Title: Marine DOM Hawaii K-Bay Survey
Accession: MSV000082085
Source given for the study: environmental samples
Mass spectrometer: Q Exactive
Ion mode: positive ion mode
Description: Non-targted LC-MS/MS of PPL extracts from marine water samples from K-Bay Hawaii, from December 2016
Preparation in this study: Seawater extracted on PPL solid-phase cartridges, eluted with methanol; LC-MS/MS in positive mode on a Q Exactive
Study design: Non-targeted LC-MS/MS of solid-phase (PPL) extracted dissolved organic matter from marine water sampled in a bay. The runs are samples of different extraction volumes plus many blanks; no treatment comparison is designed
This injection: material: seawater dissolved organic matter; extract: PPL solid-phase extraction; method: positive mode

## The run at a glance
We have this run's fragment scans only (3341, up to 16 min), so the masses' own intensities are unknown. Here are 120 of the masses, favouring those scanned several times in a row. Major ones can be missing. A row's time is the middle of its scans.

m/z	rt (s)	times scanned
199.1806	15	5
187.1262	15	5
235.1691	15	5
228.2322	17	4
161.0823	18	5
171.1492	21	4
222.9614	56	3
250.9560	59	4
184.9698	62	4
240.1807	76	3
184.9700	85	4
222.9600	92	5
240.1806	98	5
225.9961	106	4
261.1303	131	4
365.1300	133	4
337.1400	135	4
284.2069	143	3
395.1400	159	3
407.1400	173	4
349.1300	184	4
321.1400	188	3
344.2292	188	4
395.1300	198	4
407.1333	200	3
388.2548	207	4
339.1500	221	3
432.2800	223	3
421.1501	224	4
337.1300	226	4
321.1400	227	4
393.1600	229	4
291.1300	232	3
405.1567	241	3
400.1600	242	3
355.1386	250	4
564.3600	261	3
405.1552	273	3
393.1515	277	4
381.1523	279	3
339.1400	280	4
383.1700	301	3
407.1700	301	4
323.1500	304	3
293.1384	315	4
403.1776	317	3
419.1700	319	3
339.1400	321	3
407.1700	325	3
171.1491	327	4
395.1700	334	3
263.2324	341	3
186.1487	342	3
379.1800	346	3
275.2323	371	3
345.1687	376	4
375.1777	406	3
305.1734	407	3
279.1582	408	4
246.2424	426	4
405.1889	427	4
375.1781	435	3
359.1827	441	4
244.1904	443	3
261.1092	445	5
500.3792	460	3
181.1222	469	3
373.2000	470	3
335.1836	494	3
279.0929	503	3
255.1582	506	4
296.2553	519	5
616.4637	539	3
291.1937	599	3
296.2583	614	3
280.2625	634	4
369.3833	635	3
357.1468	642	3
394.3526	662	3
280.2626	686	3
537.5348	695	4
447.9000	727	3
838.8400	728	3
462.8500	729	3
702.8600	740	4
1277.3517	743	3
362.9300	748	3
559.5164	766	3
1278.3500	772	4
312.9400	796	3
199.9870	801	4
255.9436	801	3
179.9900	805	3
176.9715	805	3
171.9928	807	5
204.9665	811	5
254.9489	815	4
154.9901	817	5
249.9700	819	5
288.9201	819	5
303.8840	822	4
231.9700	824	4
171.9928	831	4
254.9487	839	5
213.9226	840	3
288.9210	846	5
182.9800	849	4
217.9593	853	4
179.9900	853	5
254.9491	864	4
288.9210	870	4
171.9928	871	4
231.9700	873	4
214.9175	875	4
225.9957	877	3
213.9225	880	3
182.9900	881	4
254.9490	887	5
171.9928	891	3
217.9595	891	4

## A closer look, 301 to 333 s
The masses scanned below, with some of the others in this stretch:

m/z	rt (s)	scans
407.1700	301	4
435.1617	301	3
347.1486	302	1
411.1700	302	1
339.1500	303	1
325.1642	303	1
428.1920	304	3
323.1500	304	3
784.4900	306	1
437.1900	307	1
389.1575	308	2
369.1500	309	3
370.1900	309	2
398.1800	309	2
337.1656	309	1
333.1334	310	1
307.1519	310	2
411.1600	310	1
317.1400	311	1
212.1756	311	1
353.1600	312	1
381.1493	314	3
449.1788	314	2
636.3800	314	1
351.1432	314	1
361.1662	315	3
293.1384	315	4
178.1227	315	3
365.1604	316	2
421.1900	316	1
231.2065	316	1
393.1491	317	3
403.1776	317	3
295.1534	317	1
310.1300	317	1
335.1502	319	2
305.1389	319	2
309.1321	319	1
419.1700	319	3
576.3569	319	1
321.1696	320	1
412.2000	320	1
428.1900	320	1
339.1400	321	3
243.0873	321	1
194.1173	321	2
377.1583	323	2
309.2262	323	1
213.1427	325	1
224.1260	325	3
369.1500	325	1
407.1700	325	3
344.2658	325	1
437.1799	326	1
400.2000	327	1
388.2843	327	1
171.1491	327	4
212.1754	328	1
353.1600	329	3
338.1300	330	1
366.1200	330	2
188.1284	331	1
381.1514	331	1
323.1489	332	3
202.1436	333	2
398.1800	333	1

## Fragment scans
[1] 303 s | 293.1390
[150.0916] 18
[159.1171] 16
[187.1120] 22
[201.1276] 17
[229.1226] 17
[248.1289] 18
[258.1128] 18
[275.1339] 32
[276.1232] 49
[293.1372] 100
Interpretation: Ion formula C16H21O5+; adduct and structure open. A better scan would help confirm this. Estimated probability 0.96.
Peak assignments:
  m/z 159.1171 C12H15+ (C4H6O5 lost)
  m/z 187.1120 C13H15O+ (C3H6O4 lost)
  m/z 201.1276 C14H17O+ (C2H4O4 lost)
  m/z 229.1226 C15H17O2+ (CH2O2 + H2O lost)
  m/z 293.1372 C16H21O5+ precursor

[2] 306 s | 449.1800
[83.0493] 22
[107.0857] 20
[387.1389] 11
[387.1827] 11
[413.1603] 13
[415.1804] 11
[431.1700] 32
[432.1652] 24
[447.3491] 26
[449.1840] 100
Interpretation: Ion formula probably C23H29O9+. A better scan would help confirm this. Estimated probability 0.79.
Peak assignments:
  m/z 83.0493 C5H7O+
  m/z 107.0857 C8H11+
  m/z 387.1827 C22H27O6+ (CH2O3 lost)
  m/z 413.1603 C23H25O7+ (2 H2O lost)
  m/z 431.1700 C23H27O8+ (H2O lost)
  m/z 449.1840 C23H29O9+ precursor

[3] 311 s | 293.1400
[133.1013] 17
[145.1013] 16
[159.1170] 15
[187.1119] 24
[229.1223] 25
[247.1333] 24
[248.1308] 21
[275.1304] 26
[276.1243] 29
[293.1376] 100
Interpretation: Ion formula C16H21O5+; adduct and structure open. Estimated probability 1.00.
Peak assignments:
  m/z 133.1013 C10H13+ (C6H8O5 lost)
  m/z 145.1013 C11H13+ (C5H8O5 lost)
  m/z 159.1170 C12H15+ (C4H6O5 lost)
  m/z 187.1119 C13H15O+ (C3H6O4 lost)
  m/z 229.1223 C15H17O2+ (CH2O2 + H2O lost)
  m/z 247.1333 C15H19O3+ (CH2O2 lost)
  m/z 293.1376 C16H21O5+ precursor

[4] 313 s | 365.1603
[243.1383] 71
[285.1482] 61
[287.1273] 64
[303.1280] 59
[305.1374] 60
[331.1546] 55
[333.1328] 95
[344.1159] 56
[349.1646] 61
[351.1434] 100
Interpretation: C19H25O7+; most likely C19H24O7 as [M+H]+. No structure assigned. Estimated probability 0.85.
Peak assignments:
  m/z 243.1383 C16H19O2+ (C3H6O5 lost)
  m/z 285.1482 C18H21O3+ (CH4O4 lost)
  m/z 287.1273 C17H19O4+ (C2H6O3 lost)
  m/z 305.1374 C17H21O5+ (C2H4O2 lost)
  m/z 333.1328 C18H21O6+ (CH4O lost)
  m/z 351.1434 C18H23O7+ (CH2 lost)

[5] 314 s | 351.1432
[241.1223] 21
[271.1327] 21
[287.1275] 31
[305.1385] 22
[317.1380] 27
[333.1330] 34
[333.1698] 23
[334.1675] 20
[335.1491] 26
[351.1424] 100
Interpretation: Ion formula C18H23O7+; adduct and structure open. Estimated probability 0.91.
Peak assignments:
  m/z 241.1223 C16H17O2+ (C2H6O5 lost)
  m/z 271.1327 C17H19O3+ (CH4O4 lost)
  m/z 287.1275 C17H19O4+ (CH2O2 + H2O lost)
  m/z 305.1385 C17H21O5+ (CH2O2 lost)
  m/z 333.1330 C18H21O6+ (H2O lost)
  m/z 351.1424 C18H23O7+ precursor

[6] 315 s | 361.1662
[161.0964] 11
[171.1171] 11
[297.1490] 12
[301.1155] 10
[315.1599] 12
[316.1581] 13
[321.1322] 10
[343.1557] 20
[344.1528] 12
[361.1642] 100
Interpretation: Ion formula probably C20H25O6+. Estimated probability 0.60.
Peak assignments:
  m/z 161.0964 C11H13O+
  m/z 171.1171 C13H15+ (C7H10O6 lost)
  m/z 297.1490 C19H21O3+ (CH2O2 + H2O lost)
  m/z 315.1599 C19H23O4+ (CH2O2 lost)
  m/z 321.1322 C17H21O6+ (C3H4 lost)
  m/z 343.1557 C20H23O5+ (H2O lost)
  m/z 361.1642 C20H25O6+ precursor

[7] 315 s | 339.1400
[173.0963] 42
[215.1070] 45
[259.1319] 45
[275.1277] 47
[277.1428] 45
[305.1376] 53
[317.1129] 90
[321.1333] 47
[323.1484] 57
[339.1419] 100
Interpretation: No annotation.

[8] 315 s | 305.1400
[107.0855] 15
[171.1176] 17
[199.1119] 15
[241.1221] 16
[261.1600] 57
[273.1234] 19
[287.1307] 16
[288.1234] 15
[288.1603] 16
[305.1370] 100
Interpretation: Ion formula probably C17H21O5+. A better scan would help confirm this. Estimated probability 0.69.
Peak assignments:
  m/z 107.0855 C8H11+ (C9H10O5 lost)
  m/z 171.1176 C13H15+ (C4H6O5 lost)
  m/z 199.1119 C14H15O+ (C3H6O4 lost)
  m/z 241.1221 C16H17O2+ (CH2O2 + H2O lost)
  m/z 305.1370 C17H21O5+ precursor

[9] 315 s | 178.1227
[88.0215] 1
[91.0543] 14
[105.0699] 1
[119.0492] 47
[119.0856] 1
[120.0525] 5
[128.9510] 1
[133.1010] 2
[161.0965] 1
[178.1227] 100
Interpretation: Ion formula C11H16NO+; adduct and structure open. Estimated probability 1.00.
Peak assignments:
  m/z 91.0543 C7H7+ (C4H9NO lost)
  m/z 119.0492 C8H7O+ (C3H9N lost)
  m/z 133.1010 C10H13+ (CH3NO lost)
  m/z 178.1227 C11H16NO+ precursor

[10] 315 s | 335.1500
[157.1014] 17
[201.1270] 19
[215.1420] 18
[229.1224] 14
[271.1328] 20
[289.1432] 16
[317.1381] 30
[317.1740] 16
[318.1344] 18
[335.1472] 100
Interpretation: C18H23O6+; most likely C18H22O6 as [M+H]+. No structure assigned. Estimated probability 0.77.
Peak assignments:
  m/z 157.1014 C12H13+ (C6H10O6 lost)
  m/z 201.1270 C14H17O+ (C4H6O5 lost)
  m/z 215.1420 C15H19O+ (C3H4O5 lost)
  m/z 229.1224 C15H17O2+ (C3H6O4 lost)
  m/z 271.1328 C17H19O3+ (CH2O2 + H2O lost)
  m/z 289.1432 C17H21O4+ (CH2O2 lost)
  m/z 317.1381 C18H21O5+ (H2O lost)
  m/z 335.1472 C18H23O6+ precursor

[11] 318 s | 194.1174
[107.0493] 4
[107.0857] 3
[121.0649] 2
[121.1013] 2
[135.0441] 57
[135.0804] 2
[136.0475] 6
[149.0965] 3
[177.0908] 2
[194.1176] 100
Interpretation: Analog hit: Dimoxamine | CCC(N)Cc1cc(OC)c(C)cc1OC | [M+H]+ | delta -30.0470 | -C2H6. That gives C11H15NO2 ([M+H]+). The link is tentative.
Peak assignments:
  m/z 107.0493 C7H7O+ (C4H9NO lost)
  m/z 107.0857 C8H11+ (C3H5NO2 lost)
  m/z 135.0441 C8H7O2+ (C3H9N lost)
  m/z 135.0804 C9H11O+ (C2H5NO lost)
  m/z 177.0908 C11H13O2+ (NH3 lost)
  m/z 194.1176 C11H16NO2+ precursor

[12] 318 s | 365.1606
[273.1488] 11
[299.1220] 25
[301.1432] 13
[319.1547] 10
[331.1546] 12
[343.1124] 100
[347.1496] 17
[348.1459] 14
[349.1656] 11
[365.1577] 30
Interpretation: Ion formula probably C19H25O7+.

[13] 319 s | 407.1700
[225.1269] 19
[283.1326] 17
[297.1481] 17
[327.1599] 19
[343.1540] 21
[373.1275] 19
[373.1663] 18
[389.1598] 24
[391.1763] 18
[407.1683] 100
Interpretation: C21H27O8+; most likely C21H26O8 as [M+H]+. No structure assigned. Estimated probability 0.92.
Peak assignments:
  m/z 225.1269 C16H17O+ (C5H10O7 lost)
  m/z 283.1326 C18H19O3+ (C3H8O5 lost)
  m/z 297.1481 C19H21O3+ (C2H6O5 lost)
  m/z 327.1599 C20H23O4+ (CH4O4 lost)
  m/z 343.1540 C20H23O5+ (CH2O2 + H2O lost)
  m/z 373.1275 C20H21O7+
  m/z 389.1598 C21H25O7+ (H2O lost)
  m/z 407.1683 C21H27O8+ precursor

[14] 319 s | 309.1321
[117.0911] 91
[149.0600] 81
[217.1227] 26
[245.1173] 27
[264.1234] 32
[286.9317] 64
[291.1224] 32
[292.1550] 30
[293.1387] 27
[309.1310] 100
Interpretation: Ion formula probably C16H21O6+. Estimated probability 0.87.
Peak assignments:
  m/z 117.0911 C6H13O2+ (C10H8O4 lost)
  m/z 149.0600 C9H9O2+ (C7H12O4 lost)
  m/z 217.1227 C14H17O2+ (C2H4O4 lost)
  m/z 245.1173 C15H17O3+ (CH2O2 + H2O lost)
  m/z 291.1224 C16H19O5+ (H2O lost)
  m/z 309.1310 C16H21O6+ precursor

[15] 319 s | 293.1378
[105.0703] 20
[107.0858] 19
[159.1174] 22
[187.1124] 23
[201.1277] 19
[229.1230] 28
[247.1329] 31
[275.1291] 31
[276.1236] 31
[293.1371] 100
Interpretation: Ion formula C16H21O5+; adduct and structure open. Estimated probability 1.00.
Peak assignments:
  m/z 105.0703 C8H9+ (C8H12O5 lost)
  m/z 107.0858 C8H11+ (C8H10O5 lost)
  m/z 159.1174 C12H15+ (C4H6O5 lost)
  m/z 187.1124 C13H15O+ (C3H6O4 lost)
  m/z 201.1277 C14H17O+ (C2H4O4 lost)
  m/z 229.1230 C15H17O2+ (CH2O2 + H2O lost)
  m/z 247.1329 C15H19O3+ (CH2O2 lost)
  m/z 275.1291 C16H19O4+ (H2O lost)
  m/z 293.1371 C16H21O5+ precursor

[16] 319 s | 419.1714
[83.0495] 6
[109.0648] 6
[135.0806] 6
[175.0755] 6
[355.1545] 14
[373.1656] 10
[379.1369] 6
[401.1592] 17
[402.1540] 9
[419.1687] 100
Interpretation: Ion formula probably C22H27O8+. Estimated probability 0.60.
Peak assignments:
  m/z 83.0495 C5H7O+
  m/z 109.0648 C7H9O+
  m/z 135.0806 C9H11O+
  m/z 175.0755 C11H11O2+
  m/z 355.1545 C21H23O5+ (CH2O2 + H2O lost)
  m/z 373.1656 C21H25O6+ (CH2O2 lost)
  m/z 379.1369 C19H23O8+ (C3H4 lost)
  m/z 401.1592 C22H25O7+ (H2O lost)
  m/z 419.1687 C22H27O8+ precursor

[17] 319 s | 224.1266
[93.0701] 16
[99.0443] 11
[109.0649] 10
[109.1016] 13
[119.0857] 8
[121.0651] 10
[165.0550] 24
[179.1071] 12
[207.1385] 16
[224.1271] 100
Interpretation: Ion formula probably C12H18NO3+. A better scan would help confirm this. Estimated probability 0.73.
Peak assignments:
  m/z 93.0701 C7H9+ (C5H9NO3 lost)
  m/z 99.0443 C5H7O2+ (C7H11NO lost)
  m/z 109.0649 C7H9O+ (C5H9NO2 lost)
  m/z 109.1016 C8H13+ (C4H5NO3 lost)
  m/z 119.0857 C9H11+ (C3H7NO3 lost)
  m/z 121.0651 C8H9O+ (C4H9NO2 lost)
  m/z 165.0550 C9H9O3+ (C3H9N lost)
  m/z 179.1071 C11H15O2+ (CH3NO lost)
  m/z 224.1271 C12H18NO3+ precursor

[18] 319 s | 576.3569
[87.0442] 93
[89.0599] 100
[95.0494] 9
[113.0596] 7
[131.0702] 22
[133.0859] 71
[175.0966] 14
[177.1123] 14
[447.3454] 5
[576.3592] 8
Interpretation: C25H54NO13+; most likely C25H50O13 as [M+NH4]+. No structure assigned. Estimated probability 0.96.
Peak assignments:
  m/z 87.0442 C4H7O2+
  m/z 89.0599 C4H9O2+
  m/z 95.0494 C6H7O+
  m/z 113.0596 C6H9O2+
  m/z 131.0702 C6H11O3+
  m/z 133.0859 C6H13O3+
  m/z 175.0966 C8H15O4+
  m/z 177.1123 C8H17O4+
  m/z 576.3592 C25H54NO13+ precursor
Chance of each structure for C25H50O13 [M+NH4]+:
  COCCOCCOCCOCCOCCOCCOCCOCCOCCOCCOCCC(=O)OC: 5%
  OCCOCCOCCOCCOCCOCCOCCOCCOCCOCCOCCOCC1CO1: 5%
  CCOC(=O)CCOCCOCCOCCOCCOCCOCCOCCOCCOCCOCCO: 5%
  COCCOCCOCCOCCOCCOCCOCCOCCOCCOCCOCCOC(C)=O: 3%
  not listed: 82%

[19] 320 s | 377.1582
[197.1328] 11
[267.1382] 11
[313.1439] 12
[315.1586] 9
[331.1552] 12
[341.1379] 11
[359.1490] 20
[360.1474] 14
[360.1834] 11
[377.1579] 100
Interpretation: C20H25O7+; most likely C20H24O7 as [M+H]+. No structure assigned. Estimated probability 0.74.
Peak assignments:
  m/z 197.1328 C15H17+ (C5H8O7 lost)
  m/z 267.1382 C18H19O2+ (C2H6O5 lost)
  m/z 313.1439 C19H21O4+ (CH2O2 + H2O lost)
  m/z 315.1586 C19H23O4+ (CH2O3 lost)
  m/z 331.1552 C19H23O5+ (CH2O2 lost)
  m/z 341.1379 C20H21O5+ (2 H2O lost)
  m/z 359.1490 C20H23O6+ (H2O lost)
  m/z 377.1579 C20H25O7+ precursor

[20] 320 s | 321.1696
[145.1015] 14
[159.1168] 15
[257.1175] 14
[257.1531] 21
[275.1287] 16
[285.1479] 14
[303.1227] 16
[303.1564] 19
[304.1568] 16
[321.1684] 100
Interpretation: C18H25O5+; most likely C18H24O5 as [M+H]+. No structure assigned. Estimated probability 0.86.
Peak assignments:
  m/z 145.1015 C11H13+ (C7H12O5 lost)
  m/z 159.1168 C12H15+ (C6H10O5 lost)
  m/z 257.1175 C16H17O3+
  m/z 257.1531 C17H21O2+ (CH2O2 + H2O lost)
  m/z 275.1287 C16H19O4+ (C2H6O lost)
  m/z 285.1479 C18H21O3+ (2 H2O lost)
  m/z 321.1684 C18H25O5+ precursor

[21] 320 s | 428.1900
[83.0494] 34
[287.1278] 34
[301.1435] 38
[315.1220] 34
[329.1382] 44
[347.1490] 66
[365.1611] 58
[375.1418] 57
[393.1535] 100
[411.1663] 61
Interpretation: C20H30NO9+; most likely C20H26O9 as [M+NH4]+. No structure assigned. Estimated probability 0.94.
Peak assignments:
  m/z 83.0494 C5H7O+
  m/z 287.1278 C17H19O4+
  m/z 301.1435 C18H21O4+
  m/z 315.1220 C18H19O5+
  m/z 329.1382 C19H21O5+
  m/z 347.1490 C19H23O6+
  m/z 365.1611 C19H25O7+ (CH5NO2 lost)
  m/z 375.1418 C20H23O7+ (2 H2O + NH3 lost)
  m/z 393.1535 C20H25O8+ (H2O + NH3 lost)
  m/z 411.1663 C20H27O9+ (NH3 lost)

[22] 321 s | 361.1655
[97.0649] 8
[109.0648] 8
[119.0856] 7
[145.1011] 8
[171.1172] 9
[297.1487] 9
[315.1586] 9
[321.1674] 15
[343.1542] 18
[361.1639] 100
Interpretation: C20H25O6+; most likely C20H24O6 as [M+H]+. No structure assigned. Estimated probability 0.80.
Peak assignments:
  m/z 97.0649 C6H9O+
  m/z 109.0648 C7H9O+
  m/z 119.0856 C9H11+
  m/z 145.1011 C11H13+
  m/z 171.1172 C13H15+ (C7H10O6 lost)
  m/z 297.1487 C19H21O3+ (CH2O2 + H2O lost)
  m/z 315.1586 C19H23O4+ (CH2O2 lost)
  m/z 343.1542 C20H23O5+ (H2O lost)
  m/z 361.1639 C20H25O6+ precursor

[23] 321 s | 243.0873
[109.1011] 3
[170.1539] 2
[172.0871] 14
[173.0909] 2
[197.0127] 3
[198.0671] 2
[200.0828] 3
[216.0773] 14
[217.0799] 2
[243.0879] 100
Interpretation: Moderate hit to lumichrome, Cc1cc2nc3[nH]c(=O)[nH]c(=O)c3nc2cc1C; C12H10N4O2 as [M+H]+. The formula is firmer than the structure. Belongs to Organoheterocyclic compounds / Pteridines and derivatives.
Peak assignments:
  m/z 172.0871 C10H10N3+ (C2HNO2 lost)
  m/z 198.0671 C11H8N3O+ (CH3NO lost)
  m/z 200.0828 C11H10N3O+ (HNCO lost)
  m/z 216.0773 C11H10N3O2+ (HCN lost)
  m/z 243.0879 C12H11N4O2+ precursor

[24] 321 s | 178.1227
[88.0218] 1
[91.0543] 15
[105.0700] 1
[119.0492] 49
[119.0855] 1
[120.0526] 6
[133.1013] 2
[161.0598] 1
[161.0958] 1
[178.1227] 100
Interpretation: Ion formula C11H16NO+; adduct and structure open. Estimated probability 1.00.
Peak assignments:
  m/z 91.0543 C7H7+ (C4H9NO lost)
  m/z 119.0492 C8H7O+ (C3H9N lost)
  m/z 178.1227 C11H16NO+ precursor

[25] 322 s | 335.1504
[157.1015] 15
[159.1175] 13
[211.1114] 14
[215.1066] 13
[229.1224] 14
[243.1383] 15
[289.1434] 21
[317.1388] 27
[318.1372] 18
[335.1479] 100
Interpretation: C18H23O6+; most likely C18H22O6 as [M+H]+. No structure assigned. Estimated probability 0.82.
Peak assignments:
  m/z 157.1015 C12H13+ (C6H10O6 lost)
  m/z 159.1175 C12H15+ (C6H8O6 lost)
  m/z 211.1114 C15H15O+ (C3H8O5 lost)
  m/z 215.1066 C14H15O2+ (C4H8O4 lost)
  m/z 229.1224 C15H17O2+ (C3H6O4 lost)
  m/z 243.1383 C16H19O2+ (C2H4O4 lost)
  m/z 289.1434 C17H21O4+ (CH2O2 lost)
  m/z 317.1388 C18H21O5+ (H2O lost)
  m/z 335.1479 C18H23O6+ precursor

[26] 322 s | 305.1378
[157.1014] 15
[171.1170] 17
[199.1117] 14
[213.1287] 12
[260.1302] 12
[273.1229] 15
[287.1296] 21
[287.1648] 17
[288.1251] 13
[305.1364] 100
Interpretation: Ion formula C17H21O5+; adduct and structure open. Estimated probability 0.99.
Peak assignments:
  m/z 157.1014 C12H13+ (C5H8O5 lost)
  m/z 171.1170 C13H15+ (C4H6O5 lost)
  m/z 199.1117 C14H15O+ (C3H6O4 lost)
  m/z 213.1287 C15H17O+ (C2H4O4 lost)
  m/z 287.1296 C17H19O4+ (H2O lost)
  m/z 305.1364 C17H21O5+ precursor

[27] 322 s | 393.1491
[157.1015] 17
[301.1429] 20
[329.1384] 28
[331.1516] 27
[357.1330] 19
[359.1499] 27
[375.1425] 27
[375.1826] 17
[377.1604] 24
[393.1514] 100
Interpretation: Reads as metal adduct ion. Estimated probability 0.66.

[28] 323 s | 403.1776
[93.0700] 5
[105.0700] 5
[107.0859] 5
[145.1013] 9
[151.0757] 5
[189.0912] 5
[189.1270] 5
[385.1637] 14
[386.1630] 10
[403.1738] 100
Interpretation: Ion formula probably C22H27O7+. A better scan would help confirm this. Estimated probability 0.73.
Peak assignments:
  m/z 93.0700 C7H9+
  m/z 105.0700 C8H9+
  m/z 107.0859 C8H11+
  m/z 145.1013 C11H13+
  m/z 151.0757 C9H11O2+
  m/z 189.0912 C12H13O2+
  m/z 189.1270 C13H17O+
  m/z 385.1637 C22H25O6+ (H2O lost)
  m/z 403.1738 C22H27O7+ precursor

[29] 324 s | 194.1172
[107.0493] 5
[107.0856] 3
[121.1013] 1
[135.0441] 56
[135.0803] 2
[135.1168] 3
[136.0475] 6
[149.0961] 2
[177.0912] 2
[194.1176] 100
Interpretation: Ion formula C11H16NO2+; adduct and structure open. Estimated probability 0.99.
Peak assignments:
  m/z 107.0493 C7H7O+ (C4H9NO lost)
  m/z 107.0856 C8H11+ (C3H5NO2 lost)
  m/z 135.0441 C8H7O2+ (C3H9N lost)
  m/z 135.1168 C10H15+ (CHNO2 lost)
  m/z 194.1176 C11H16NO2+ precursor

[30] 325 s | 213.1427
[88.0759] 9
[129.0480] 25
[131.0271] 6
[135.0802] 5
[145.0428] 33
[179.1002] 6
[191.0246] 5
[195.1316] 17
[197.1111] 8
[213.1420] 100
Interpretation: Losses from the precursor: H2O to 195.1316.

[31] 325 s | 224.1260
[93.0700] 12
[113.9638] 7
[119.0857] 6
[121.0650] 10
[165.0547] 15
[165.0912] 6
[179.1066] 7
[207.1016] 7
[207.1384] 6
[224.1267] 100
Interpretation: C10H19NNaO3+; most likely C10H19NO3 as [M+Na]+. No structure assigned. Estimated probability 0.89. Likely class: Fatty Acyls. Another ion of the same compound would help confirm this.
Peak assignments:
  m/z 93.0700 C7H9+
  m/z 119.0857 C9H11+
  m/z 121.0650 C8H9O+
  m/z 165.0912 C10H13O2+
  m/z 224.1267 C10H19NNaO3+ precursor

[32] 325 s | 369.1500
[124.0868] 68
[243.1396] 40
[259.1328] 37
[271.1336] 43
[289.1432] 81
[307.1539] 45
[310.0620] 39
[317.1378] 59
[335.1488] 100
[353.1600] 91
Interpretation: No confident match or formula.

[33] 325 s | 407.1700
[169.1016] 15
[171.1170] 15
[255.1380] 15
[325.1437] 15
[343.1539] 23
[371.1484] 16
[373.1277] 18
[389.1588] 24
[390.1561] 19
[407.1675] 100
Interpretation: Ion formula probably C21H27O8+. Estimated probability 0.88.
Peak assignments:
  m/z 169.1016 C13H13+
  m/z 171.1170 C13H15+
  m/z 255.1380 C17H19O2+ (C4H8O6 lost)
  m/z 325.1437 C20H21O4+
  m/z 343.1539 C20H23O5+ (CH2O2 + H2O lost)
  m/z 371.1484 C21H23O6+ (2 H2O lost)
  m/z 373.1277 C20H21O7+
  m/z 389.1588 C21H25O7+ (H2O lost)
  m/z 407.1675 C21H27O8+ precursor

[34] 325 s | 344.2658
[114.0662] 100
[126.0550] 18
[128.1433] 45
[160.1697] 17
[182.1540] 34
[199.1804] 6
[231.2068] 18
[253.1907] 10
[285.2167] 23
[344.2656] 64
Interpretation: Fragments with one fitting formula: 160.1697 C9H22NO+, 128.1433 C8H18N+.

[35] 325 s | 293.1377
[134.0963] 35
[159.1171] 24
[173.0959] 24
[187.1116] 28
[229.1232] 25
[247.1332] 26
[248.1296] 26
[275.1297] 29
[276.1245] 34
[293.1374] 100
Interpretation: Losses from the precursor: CH2O2 to 247.1332, CH2O2 + H2O to 229.1232. Fragments with one fitting formula: 159.1171 C12H15+, 134.0963 C9H12N+.

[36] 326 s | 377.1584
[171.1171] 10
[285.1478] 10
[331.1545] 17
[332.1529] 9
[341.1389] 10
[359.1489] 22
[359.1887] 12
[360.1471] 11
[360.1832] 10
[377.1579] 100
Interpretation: C20H25O7+; most likely C20H24O7 as [M+H]+. No structure assigned. Estimated probability 0.85.
Peak assignments:
  m/z 171.1171 C13H15+
  m/z 285.1478 C18H21O3+ (C2H4O4 lost)
  m/z 331.1545 C19H23O5+ (CH2O2 lost)
  m/z 341.1389 C20H21O5+ (2 H2O lost)
  m/z 359.1489 C20H23O6+ (H2O lost)
  m/z 377.1579 C20H25O7+ precursor
Chance of each structure for C20H24O7 [M+H]+:
  Ailanthone, C=C1C(O)C2(O)OCC34C(CC5C(C)=CC(=O)C(O)C5(C)C23)OC(=O)CC14: 15%
  Shinjudilactone, CC1=CC(=O)C(O)C2(C)C1CC1OC(=O)CC3C(C)C4(O)C(=O)OCC13C42: 9%
  not listed: 76%

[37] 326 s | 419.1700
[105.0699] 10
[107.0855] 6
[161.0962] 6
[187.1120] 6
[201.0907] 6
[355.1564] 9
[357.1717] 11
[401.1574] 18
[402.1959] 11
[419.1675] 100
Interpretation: Ion formula C22H27O8+; adduct and structure open. Estimated probability 0.90.
Peak assignments:
  m/z 105.0699 C8H9+
  m/z 107.0855 C8H11+
  m/z 161.0962 C11H13O+
  m/z 187.1120 C13H15O+
  m/z 201.0907 C13H13O2+
  m/z 355.1564 C21H23O5+ (CH2O2 + H2O lost)
  m/z 357.1717 C21H25O5+ (CH2O3 lost)
  m/z 401.1574 C22H25O7+ (H2O lost)
  m/z 419.1675 C22H27O8+ precursor

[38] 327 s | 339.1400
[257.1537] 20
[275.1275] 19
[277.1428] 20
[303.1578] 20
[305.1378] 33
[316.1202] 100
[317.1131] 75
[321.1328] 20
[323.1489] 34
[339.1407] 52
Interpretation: Unknown.

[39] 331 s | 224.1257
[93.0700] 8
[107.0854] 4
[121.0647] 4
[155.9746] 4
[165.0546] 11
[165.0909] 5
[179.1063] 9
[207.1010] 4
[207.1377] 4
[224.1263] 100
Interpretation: C10H19NNaO3+; most likely C10H19NO3 as [M+Na]+. No structure assigned. Estimated probability 0.92. Likely class: Fatty Acyls. Another ion of the same compound would help confirm this.
Peak assignments:
  m/z 93.0700 C7H9+
  m/z 107.0854 C8H11+
  m/z 121.0647 C8H9O+
  m/z 165.0909 C10H13O2+
  m/z 224.1263 C10H19NNaO3+ precursor

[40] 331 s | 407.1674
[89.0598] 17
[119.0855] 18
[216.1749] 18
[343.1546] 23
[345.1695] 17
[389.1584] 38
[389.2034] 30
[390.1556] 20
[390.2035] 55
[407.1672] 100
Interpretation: Ion formula probably C21H27O8+. A better scan would help confirm this. Estimated probability 0.86.
Peak assignments:
  m/z 89.0598 C4H9O2+
  m/z 119.0855 C9H11+
  m/z 343.1546 C20H23O5+ (CH2O2 + H2O lost)
  m/z 345.1695 C20H25O5+ (CH2O3 lost)
  m/z 389.1584 C21H25O7+ (H2O lost)
  m/z 407.1672 C21H27O8+ precursor

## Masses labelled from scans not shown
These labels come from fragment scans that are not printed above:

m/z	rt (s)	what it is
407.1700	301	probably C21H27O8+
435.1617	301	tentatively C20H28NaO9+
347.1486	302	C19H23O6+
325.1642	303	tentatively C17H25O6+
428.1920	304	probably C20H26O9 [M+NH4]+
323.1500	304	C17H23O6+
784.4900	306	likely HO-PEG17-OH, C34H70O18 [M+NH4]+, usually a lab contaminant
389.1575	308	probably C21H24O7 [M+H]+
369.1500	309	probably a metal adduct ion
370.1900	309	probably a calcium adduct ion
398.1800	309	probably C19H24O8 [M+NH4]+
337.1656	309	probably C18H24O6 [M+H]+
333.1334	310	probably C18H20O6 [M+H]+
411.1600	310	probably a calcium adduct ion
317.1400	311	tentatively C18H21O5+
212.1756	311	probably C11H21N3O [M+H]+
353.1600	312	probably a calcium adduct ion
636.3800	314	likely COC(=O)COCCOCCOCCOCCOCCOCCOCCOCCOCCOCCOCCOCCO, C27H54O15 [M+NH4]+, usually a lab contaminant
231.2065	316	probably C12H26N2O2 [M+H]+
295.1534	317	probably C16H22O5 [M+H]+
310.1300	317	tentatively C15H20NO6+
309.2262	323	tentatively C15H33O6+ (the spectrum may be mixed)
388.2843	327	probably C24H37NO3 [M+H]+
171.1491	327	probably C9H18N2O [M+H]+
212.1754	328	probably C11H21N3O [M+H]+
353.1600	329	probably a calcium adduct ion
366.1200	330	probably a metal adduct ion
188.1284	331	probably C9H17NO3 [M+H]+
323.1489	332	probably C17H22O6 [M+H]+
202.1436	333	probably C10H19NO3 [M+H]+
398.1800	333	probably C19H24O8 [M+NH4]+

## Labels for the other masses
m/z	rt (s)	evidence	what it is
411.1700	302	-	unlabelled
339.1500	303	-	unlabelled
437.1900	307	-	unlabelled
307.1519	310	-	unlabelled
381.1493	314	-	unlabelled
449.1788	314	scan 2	tentatively C23H29O9+
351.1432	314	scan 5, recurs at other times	C18H23O7+ (perhaps background, or a peak's tail)
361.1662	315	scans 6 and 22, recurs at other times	probably C20H24O6 [M+H]+ (perhaps background, or a peak's tail)
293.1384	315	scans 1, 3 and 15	probably C16H21O5+
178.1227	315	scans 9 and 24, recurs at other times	C11H16NO+ (perhaps background, or a peak's tail)
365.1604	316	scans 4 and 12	probably C19H24O7 [M+H]+
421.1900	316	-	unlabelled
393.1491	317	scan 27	probably a metal adduct ion
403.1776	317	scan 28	tentatively C22H27O7+
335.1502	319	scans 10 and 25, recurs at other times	probably C18H22O6 [M+H]+ (perhaps background, or a peak's tail)
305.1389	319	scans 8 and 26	tentatively C17H21O5+
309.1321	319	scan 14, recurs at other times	tentatively C16H21O6+ (perhaps background, or a peak's tail)
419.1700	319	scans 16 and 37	tentatively C22H27O8+
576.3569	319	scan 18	probably C25H50O13 [M+NH4]+
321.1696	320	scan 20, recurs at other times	probably C18H24O5 [M+H]+ (perhaps background, or a peak's tail)
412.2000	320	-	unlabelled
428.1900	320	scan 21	probably C20H26O9 [M+NH4]+
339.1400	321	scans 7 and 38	unlabelled
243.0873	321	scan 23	tentatively lumichrome or an isomer, C12H10N4O2 [M+H]+
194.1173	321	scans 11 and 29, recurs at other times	probably C11H15NO2 [M+H]+ (perhaps background, or a peak's tail)
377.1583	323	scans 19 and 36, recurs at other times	probably C20H24O7 [M+H]+ (perhaps background, or a peak's tail)
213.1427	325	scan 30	unlabelled
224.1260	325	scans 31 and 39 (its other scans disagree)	probably C10H19NO3 [M+Na]+
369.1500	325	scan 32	unlabelled
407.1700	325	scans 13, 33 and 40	probably C21H26O8 [M+H]+
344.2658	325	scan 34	unlabelled
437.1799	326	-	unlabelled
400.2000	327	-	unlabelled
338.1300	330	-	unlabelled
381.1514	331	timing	probably [M+H]+ of the molecule that gives 398.1800 (C19H24O8)

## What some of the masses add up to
- At 333 s, 2 masses probably come from one molecule, C19H24O8: 398.1800 [M+NH4]+ and 381.1514 [M+H]+.